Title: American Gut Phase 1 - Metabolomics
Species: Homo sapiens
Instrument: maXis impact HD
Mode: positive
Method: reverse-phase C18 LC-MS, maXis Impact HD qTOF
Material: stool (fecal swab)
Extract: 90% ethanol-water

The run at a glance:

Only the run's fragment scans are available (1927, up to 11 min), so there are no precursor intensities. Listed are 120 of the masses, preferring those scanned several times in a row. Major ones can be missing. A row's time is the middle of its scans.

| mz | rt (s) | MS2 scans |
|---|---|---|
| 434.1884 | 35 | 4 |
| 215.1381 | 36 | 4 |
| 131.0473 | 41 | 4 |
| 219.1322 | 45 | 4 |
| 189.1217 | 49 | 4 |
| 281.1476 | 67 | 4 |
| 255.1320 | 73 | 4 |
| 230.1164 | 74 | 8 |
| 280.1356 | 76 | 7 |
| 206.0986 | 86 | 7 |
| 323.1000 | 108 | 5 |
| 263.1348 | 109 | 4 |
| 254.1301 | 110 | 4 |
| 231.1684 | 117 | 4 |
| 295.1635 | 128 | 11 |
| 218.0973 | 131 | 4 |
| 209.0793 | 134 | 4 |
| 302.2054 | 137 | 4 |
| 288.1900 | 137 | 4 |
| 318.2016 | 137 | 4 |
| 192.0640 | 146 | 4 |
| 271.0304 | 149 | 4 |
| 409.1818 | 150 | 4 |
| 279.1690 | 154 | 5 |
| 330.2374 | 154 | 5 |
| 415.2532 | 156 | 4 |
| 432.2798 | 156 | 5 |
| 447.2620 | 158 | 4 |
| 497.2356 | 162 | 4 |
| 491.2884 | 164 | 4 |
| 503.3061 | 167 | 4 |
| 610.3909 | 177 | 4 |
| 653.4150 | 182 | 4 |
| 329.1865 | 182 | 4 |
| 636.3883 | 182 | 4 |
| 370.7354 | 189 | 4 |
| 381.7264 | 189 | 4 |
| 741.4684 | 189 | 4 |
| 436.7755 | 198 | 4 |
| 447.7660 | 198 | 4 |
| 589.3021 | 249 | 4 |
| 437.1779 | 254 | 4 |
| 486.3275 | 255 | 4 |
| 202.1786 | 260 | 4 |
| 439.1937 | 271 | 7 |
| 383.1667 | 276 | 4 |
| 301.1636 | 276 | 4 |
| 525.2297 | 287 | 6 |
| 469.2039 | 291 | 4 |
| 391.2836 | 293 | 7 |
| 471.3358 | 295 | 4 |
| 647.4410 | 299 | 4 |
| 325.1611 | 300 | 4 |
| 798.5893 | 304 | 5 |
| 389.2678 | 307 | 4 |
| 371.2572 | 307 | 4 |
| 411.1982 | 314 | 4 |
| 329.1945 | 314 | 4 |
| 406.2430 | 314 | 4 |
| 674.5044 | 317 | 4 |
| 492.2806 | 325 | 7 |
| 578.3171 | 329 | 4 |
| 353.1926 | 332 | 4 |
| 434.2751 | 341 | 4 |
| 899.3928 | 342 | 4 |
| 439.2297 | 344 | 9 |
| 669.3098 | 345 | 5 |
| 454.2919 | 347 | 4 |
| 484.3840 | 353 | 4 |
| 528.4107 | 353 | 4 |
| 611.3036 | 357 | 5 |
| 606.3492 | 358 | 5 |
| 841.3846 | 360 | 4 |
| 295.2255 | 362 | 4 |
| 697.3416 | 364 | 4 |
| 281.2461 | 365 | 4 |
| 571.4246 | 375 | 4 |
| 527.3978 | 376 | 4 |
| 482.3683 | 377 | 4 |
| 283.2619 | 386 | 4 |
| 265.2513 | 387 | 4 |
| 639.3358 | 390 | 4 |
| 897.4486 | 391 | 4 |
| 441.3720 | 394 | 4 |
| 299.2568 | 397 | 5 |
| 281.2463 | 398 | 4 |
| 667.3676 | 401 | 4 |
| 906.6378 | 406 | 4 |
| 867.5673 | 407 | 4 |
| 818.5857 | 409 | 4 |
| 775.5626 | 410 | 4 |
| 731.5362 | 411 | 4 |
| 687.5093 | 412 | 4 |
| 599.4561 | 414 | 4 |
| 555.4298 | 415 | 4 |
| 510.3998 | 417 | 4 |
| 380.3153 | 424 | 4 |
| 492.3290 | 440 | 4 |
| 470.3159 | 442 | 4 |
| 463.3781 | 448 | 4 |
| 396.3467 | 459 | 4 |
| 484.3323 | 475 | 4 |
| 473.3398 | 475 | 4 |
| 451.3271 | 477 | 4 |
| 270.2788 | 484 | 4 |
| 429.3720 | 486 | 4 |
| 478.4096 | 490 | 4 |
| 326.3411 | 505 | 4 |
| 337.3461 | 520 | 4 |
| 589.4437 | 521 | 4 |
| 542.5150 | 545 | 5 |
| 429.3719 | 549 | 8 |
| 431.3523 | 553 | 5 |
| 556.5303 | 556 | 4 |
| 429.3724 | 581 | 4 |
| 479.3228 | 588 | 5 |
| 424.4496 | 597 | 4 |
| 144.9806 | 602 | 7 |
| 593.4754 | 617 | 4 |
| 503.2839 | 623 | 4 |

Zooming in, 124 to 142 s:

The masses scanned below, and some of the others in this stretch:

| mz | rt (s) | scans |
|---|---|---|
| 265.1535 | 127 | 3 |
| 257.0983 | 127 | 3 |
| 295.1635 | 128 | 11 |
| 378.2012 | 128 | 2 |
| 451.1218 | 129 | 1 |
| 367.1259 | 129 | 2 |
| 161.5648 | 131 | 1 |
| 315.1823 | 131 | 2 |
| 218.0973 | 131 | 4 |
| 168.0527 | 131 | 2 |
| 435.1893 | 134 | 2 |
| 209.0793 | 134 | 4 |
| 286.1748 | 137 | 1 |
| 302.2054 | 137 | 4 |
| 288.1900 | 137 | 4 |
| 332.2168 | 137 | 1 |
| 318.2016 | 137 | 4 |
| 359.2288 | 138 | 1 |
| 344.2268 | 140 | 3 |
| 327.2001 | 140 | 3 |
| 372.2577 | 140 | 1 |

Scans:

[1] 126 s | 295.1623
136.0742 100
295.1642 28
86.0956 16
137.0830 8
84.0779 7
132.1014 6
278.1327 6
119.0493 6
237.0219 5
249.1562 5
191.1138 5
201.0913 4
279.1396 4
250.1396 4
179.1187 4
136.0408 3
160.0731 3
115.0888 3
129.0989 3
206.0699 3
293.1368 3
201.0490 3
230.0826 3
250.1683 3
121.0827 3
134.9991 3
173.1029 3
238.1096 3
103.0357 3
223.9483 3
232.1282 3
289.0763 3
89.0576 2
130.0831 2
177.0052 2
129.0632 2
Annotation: Fragments with one fitting formula: 132.1014 C6H14NO2+, 86.0956 C5H12N+. Possible markers: 86.0956 (leucine or isoleucine immonium).

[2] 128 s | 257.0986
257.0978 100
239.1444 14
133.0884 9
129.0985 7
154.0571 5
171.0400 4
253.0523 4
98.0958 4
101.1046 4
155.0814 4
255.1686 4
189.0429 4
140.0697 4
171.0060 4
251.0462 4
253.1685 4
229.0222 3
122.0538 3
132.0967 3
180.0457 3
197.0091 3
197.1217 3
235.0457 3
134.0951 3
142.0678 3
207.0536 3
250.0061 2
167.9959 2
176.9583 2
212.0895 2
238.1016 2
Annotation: Fragments with one fitting formula: 140.0697 C7H10NO2+, 134.0951 C9H12N+, 98.0958 C6H12N+.

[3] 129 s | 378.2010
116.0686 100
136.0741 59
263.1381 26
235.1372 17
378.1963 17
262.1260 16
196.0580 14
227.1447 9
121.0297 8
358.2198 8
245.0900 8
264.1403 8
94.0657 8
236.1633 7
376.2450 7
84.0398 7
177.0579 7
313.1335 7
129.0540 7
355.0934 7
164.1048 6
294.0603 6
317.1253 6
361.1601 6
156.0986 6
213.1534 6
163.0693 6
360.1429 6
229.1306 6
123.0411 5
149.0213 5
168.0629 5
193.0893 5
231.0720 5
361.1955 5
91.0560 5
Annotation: Ion C19H28N3O5+, likely [M+H]+ of C19H27N3O5; structure open. Likely class: Carboxylic acids and derivatives.
Candidates for C19H27N3O5 [M+H]+, with the chance of each: Tyr-Val-Pro, CC(C)C(NC(=O)C(N)Cc1ccc(O)cc1)C(=O)N1CCCC1C(=O)O: 21%; Val-Tyr-Pro, CC(C)C(N)C(=O)NC(Cc1ccc(O)cc1)C(=O)N1CCCC1C(=O)O: 20%; none of these: 59%
Annotated peaks: 116.0686 C5H10NO2+; 129.0540 C6H9O3+; 136.0741 C8H10NO+; 149.0213 C8H5O3+; 163.0693 C5H11N2O4+; 164.1048 C10H14NO+; 196.0580 C9H10NO4+; 229.1306 C14H17N2O+; 236.1633 C14H22NO2+; 245.0900 C13H13N2O3+; 263.1381 C14H19N2O3+; 378.1963 precursor

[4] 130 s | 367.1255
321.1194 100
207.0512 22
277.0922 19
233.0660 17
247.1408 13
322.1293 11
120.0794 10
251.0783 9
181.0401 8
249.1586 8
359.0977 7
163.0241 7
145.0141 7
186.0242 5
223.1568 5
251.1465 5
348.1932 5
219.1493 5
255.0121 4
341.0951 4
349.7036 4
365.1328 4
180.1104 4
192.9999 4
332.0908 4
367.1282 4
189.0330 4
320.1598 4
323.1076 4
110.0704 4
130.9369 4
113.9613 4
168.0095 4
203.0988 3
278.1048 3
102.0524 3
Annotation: Ion C18H18F3N2O3+, likely [M+H]+ of C18H17F3N2O3; structure open. This scan alone may not settle the call.
Candidates for C18H17F3N2O3 [M+H]+, with the chance of each: Ridogrel, O=C(O)CCCCON=C(c1cccnc1)c1cccc(C(F)(F)F)c1: 25%; none of these: 75%
Annotated peaks: 120.0794 C8H10N+; 277.0922 C15H12F3N2+ loss of C3H6O3; 321.1194 C17H16F3N2O+ loss of CH2O2

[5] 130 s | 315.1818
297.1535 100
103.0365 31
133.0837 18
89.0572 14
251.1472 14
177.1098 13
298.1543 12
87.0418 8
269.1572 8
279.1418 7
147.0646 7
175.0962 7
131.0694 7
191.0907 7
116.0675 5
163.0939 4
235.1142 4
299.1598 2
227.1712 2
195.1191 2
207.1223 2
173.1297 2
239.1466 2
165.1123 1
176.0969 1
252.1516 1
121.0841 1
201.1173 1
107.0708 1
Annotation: Likely magnesium adduct ion: MgC15H31O3S+.

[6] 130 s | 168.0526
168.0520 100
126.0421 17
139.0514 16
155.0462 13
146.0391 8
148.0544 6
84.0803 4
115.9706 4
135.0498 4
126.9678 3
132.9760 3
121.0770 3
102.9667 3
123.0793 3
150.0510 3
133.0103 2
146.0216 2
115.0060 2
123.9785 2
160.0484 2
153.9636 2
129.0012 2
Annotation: Mass differences fit C2H2O to 126.0421.

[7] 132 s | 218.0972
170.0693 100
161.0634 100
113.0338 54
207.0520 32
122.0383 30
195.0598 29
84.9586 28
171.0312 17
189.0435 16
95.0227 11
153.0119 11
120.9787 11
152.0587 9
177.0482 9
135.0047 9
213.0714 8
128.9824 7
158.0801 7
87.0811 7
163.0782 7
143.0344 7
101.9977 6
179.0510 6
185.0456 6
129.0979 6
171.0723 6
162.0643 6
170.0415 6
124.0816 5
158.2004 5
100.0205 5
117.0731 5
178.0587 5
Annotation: Unknown.

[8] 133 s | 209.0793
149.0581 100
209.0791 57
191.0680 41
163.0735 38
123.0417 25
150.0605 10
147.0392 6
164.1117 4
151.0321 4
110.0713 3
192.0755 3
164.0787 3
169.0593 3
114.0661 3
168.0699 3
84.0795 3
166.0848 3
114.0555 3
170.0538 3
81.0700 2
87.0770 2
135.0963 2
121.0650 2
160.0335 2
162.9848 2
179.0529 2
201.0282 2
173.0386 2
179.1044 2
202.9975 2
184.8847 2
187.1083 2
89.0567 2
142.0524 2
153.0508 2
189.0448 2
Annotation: Ion C11H13O4+, likely [M+H]+ of C11H12O4; structure open. This scan alone may not settle the call.
Candidates for C11H12O4 [M+H]+, with the chance of each: 5-(3,4-Dihydroxybenzyl)-4,5-dihydrofuran-2(3H)-one, O=C1CCC(Cc2ccc(O)c(O)c2)O1: 15%; 5-[(2,3-dihydroxyphenyl)methyl]oxolan-2-one, O=C1CCC(Cc2cccc(O)c2O)O1: 4%; none of these: 81%
Annotated peaks: 149.0581 C9H9O2+ loss of C2H4O2; 163.0735 C10H11O2+ loss of CH2O2; 191.0680 C11H11O3+ loss of H2O; 209.0791 precursor

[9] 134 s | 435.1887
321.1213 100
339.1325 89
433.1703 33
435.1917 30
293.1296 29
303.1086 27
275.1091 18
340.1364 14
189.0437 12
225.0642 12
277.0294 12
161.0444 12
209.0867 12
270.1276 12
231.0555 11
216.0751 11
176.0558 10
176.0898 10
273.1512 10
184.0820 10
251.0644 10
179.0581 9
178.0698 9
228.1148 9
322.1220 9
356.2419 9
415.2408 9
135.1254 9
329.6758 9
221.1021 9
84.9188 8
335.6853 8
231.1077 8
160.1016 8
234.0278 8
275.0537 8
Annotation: Tentative composition C23H28N2NaO5+.
Annotated peaks: 176.0558 C9H8N2O2+•; 176.0898 C7H14NO4+; 178.0698 C6H12NO5+; 179.0581 C12H7N2+; 209.0867 C8H14N2NaO3+; 216.0751 C14H11NNa+; 221.1021 C13H14N2Na+; 231.1077 C11H16N2NaO2+; 270.1276 C11H21NNaO5+; 275.1091 C13H18NNaO4+•; 303.1086 C17H16N2NaO2+

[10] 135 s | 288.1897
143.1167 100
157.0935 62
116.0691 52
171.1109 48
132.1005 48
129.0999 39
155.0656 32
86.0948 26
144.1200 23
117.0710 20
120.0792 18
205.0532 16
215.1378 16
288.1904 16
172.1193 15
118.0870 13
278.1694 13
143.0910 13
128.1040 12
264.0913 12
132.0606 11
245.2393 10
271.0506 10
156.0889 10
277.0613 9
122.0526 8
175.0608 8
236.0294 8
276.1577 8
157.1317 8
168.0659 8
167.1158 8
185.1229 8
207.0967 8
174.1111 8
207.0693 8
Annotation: Tentative composition C13H26N3O4+. This scan alone may not settle the call.
Candidates for C13H25N3O4 [M+H]+, with the chance of each: Leu-Gly-Val, CC(C)CC(N)C(=O)NCC(=O)NC(C(=O)O)C(C)C: 11%; Gly-Ile-Val, CCC(C)C(NC(=O)CN)C(=O)NC(C(=O)O)C(C)C: 9%; Gly-Leu-Val, CC(C)CC(NC(=O)CN)C(=O)NC(C(=O)O)C(C)C: 8%; Gly-Val-Leu, CC(C)CC(NC(=O)C(NC(=O)CN)C(C)C)C(=O)O: 3%; none of these: 69%
Annotated peaks: 86.0948 C5H12N+; 116.0691 C5H10NO2+; 120.0792 C8H10N+; 132.1005 C6H14NO2+; 143.1167 C7H15N2O+; 157.1317 C8H17N2O+; 167.1158 C9H15N2O+; 171.1109 C8H15N2O2+; 174.1111 C8H16NO3+; 215.1378 C10H19N2O3+ loss of C3H7NO; 288.1904 precursor

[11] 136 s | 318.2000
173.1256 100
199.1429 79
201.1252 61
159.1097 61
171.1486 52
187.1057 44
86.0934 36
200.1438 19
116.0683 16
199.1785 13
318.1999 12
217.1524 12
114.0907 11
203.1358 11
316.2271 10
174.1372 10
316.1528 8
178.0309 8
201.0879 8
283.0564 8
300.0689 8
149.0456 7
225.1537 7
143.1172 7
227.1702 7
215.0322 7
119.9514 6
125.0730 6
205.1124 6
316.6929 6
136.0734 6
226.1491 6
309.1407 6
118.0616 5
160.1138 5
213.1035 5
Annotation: Ion C14H28N3O5+, likely [M+H]+ of C14H27N3O5; structure open. This scan alone may not settle the call.
Candidates for C14H27N3O5 [M+H]+, with the chance of each: Ser-Val-Ile, CCC(C)C(NC(=O)C(NC(=O)C(N)CO)C(C)C)C(=O)O: 12%; Ser-Ile-Val, CCC(C)C(NC(=O)C(N)CO)C(=O)NC(C(=O)O)C(C)C: 7%; Ser-Val-Leu, CC(C)CC(NC(=O)C(NC(=O)C(N)CO)C(C)C)C(=O)O: 5%; Leu-Ser-Val, CC(C)CC(N)C(=O)NC(CO)C(=O)NC(C(=O)O)C(C)C: 4%; Ser-Leu-Val, CC(C)CC(NC(=O)C(N)CO)C(=O)NC(C(=O)O)C(C)C: 3%; none of these: 69%
Annotated peaks: 114.0907 C6H12NO+; 143.1172 C7H15N2O+; 171.1486 C9H19N2O+; 187.1057 C8H15N2O3+; 199.1429 C10H19N2O2+; 199.1785 C11H23N2O+; 201.1252 C12H15N3+•; 217.1524 C10H21N2O3+; 318.1999 precursor

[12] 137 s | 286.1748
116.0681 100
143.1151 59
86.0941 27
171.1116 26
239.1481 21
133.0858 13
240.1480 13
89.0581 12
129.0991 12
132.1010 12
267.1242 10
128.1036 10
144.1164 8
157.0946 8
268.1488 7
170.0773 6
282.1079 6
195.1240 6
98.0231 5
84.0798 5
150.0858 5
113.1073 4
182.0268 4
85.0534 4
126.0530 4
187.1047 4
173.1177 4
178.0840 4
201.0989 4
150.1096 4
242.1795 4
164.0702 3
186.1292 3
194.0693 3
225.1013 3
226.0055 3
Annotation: Tentative composition C13H24N3O4+. This scan alone may not settle the call. Some main peaks are unassigned, so the spectrum may be mixed.

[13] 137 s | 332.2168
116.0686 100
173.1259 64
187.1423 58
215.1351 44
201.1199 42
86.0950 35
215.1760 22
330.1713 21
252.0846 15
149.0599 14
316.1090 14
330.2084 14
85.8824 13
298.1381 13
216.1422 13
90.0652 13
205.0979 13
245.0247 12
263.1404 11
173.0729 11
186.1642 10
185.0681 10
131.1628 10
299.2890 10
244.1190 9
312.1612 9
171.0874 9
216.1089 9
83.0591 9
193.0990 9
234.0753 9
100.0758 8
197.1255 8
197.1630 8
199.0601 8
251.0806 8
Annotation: Tentative composition C15H30N3O5+. The call may need more than this one scan.

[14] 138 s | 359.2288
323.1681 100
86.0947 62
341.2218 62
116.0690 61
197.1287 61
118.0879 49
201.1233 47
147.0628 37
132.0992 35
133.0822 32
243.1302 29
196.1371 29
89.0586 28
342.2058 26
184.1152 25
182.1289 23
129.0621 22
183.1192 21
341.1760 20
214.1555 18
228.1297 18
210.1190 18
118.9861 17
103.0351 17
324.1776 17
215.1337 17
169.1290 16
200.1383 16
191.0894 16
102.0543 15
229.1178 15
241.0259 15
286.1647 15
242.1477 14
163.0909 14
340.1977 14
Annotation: Tentative composition C16H31N4O5+. This ion alone may not settle the call.

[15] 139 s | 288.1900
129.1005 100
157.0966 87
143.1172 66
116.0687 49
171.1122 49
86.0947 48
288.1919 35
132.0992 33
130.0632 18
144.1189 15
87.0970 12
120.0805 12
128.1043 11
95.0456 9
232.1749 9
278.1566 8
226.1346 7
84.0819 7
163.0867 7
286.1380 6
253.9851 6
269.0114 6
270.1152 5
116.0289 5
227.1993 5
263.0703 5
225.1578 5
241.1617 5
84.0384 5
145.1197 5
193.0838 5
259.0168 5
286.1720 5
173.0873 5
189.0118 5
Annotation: Ion C13H26N3O4+, likely [M+H]+ of C13H25N3O4; structure open.
Candidates for C13H25N3O4 [M+H]+, with the chance of each: Gly-Val-Leu, CC(C)CC(NC(=O)C(NC(=O)CN)C(C)C)C(=O)O: 16%; Gly-Leu-Val, CC(C)CC(NC(=O)CN)C(=O)NC(C(=O)O)C(C)C: 11%; Gly-Val-Ile, CCC(C)C(NC(=O)C(NC(=O)CN)C(C)C)C(=O)O: 9%; Gly-Ile-Val, CCC(C)C(NC(=O)CN)C(=O)NC(C(=O)O)C(C)C: 7%; none of these: 57%
Annotated peaks: 86.0947 C5H12N+; 116.0687 C5H10NO2+; 120.0805 C8H10N+; 129.1005 C6H13N2O+; 130.0632 C9H8N+; 143.1172 C7H15N2O+; 157.0966 C7H13N2O2+; 171.1122 C8H15N2O2+; 225.1578 C12H21N2O2+ loss of CH5NO2; 288.1919 precursor

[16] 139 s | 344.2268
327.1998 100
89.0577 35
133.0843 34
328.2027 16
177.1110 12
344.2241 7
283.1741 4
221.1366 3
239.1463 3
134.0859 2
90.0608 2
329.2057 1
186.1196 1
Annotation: heptaethylene glycol, OCCOCCOCCOCCOCCOCCOCCO; C14H30O8, [M+NH4]+. No standard was run. Likely class: Organooxygen compounds.
Candidates for C14H30O8 [M+NH4]+, with the chance of each: heptaethylene glycol, OCCOCCOCCOCCOCCOCCOCCO: 97%; none of these: 3%
Annotated peaks: 177.1110 C8H17O4+; 327.1998 C14H31O8+ loss of NH3; 344.2241 precursor

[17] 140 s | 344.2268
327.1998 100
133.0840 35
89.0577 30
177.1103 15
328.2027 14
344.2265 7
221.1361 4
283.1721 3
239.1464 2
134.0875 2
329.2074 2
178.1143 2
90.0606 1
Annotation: heptaethylene glycol, OCCOCCOCCOCCOCCOCCOCCO; C14H30O8, [M+NH4]+. No standard was run. Likely class: Organooxygen compounds.
Candidates for C14H30O8 [M+NH4]+, with the chance of each: heptaethylene glycol, OCCOCCOCCOCCOCCOCCOCCO: 97%; none of these: 3%
Annotated peaks: 177.1103 C8H17O4+; 327.1998 C14H31O8+ loss of NH3; 344.2265 precursor

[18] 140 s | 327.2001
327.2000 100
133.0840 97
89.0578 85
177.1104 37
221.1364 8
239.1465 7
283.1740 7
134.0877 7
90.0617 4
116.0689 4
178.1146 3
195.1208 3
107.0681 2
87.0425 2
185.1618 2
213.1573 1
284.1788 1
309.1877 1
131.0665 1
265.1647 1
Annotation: Comes out with scan 16, and together they fit one molecule, C14H30O8, as [M+NH4]+ there and [M+H]+ here. heptaethylene glycol, OCCOCCOCCOCCOCCOCCOCCO; C14H30O8, [M+H]+. No standard was run. Likely class: Organooxygen compounds.
Candidates for C14H30O8 [M+H]+, with the chance of each: heptaethylene glycol, OCCOCCOCCOCCOCCOCCOCCO: 96%; none of these: 4%
Annotated peaks: 177.1104 C8H17O4+; 221.1364 C10H21O5+; 239.1465 C10H23O6+ loss of C4H8O2; 283.1740 C12H27O7+ loss of C2H4O; 327.2000 precursor

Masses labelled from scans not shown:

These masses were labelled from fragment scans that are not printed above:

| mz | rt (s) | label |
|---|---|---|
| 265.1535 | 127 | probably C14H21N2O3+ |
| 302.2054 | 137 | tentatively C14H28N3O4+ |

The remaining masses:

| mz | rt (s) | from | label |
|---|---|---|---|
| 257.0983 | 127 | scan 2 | no label |
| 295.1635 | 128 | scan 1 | no label |
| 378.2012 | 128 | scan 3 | probably C19H27N3O5 [M+H]+ |
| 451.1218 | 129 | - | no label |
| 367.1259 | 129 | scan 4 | probably C18H17F3N2O3 [M+H]+ |
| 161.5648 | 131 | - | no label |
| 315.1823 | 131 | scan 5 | probably a magnesium adduct ion |
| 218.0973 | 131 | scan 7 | no label |
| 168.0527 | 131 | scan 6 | no label |
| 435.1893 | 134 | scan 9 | tentatively C23H28N2NaO5+ |
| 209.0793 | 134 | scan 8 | probably C11H12O4 [M+H]+ |
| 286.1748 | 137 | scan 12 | tentatively C13H24N3O4+ (the spectrum may be mixed) |
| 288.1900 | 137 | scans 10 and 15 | probably C13H25N3O4 [M+H]+ |
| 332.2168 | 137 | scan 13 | tentatively C15H30N3O5+ |
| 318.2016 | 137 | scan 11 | probably C14H27N3O5 [M+H]+ |
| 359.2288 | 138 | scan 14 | tentatively C16H31N4O5+ |
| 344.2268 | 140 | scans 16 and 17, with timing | probably [M+NH4]+ of the molecule that gives 327.2001 (heptaethylene glycol), usually a lab contaminant |
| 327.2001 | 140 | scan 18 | heptaethylene glycol, C14H30O8 [M+H]+, usually a lab contaminant |
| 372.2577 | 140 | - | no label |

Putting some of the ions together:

- At 140 s, 2 masses probably come from one molecule, heptaethylene glycol (C14H30O8), usually a lab contaminant: 327.2001 [M+H]+ and 344.2268 [M+NH4]+.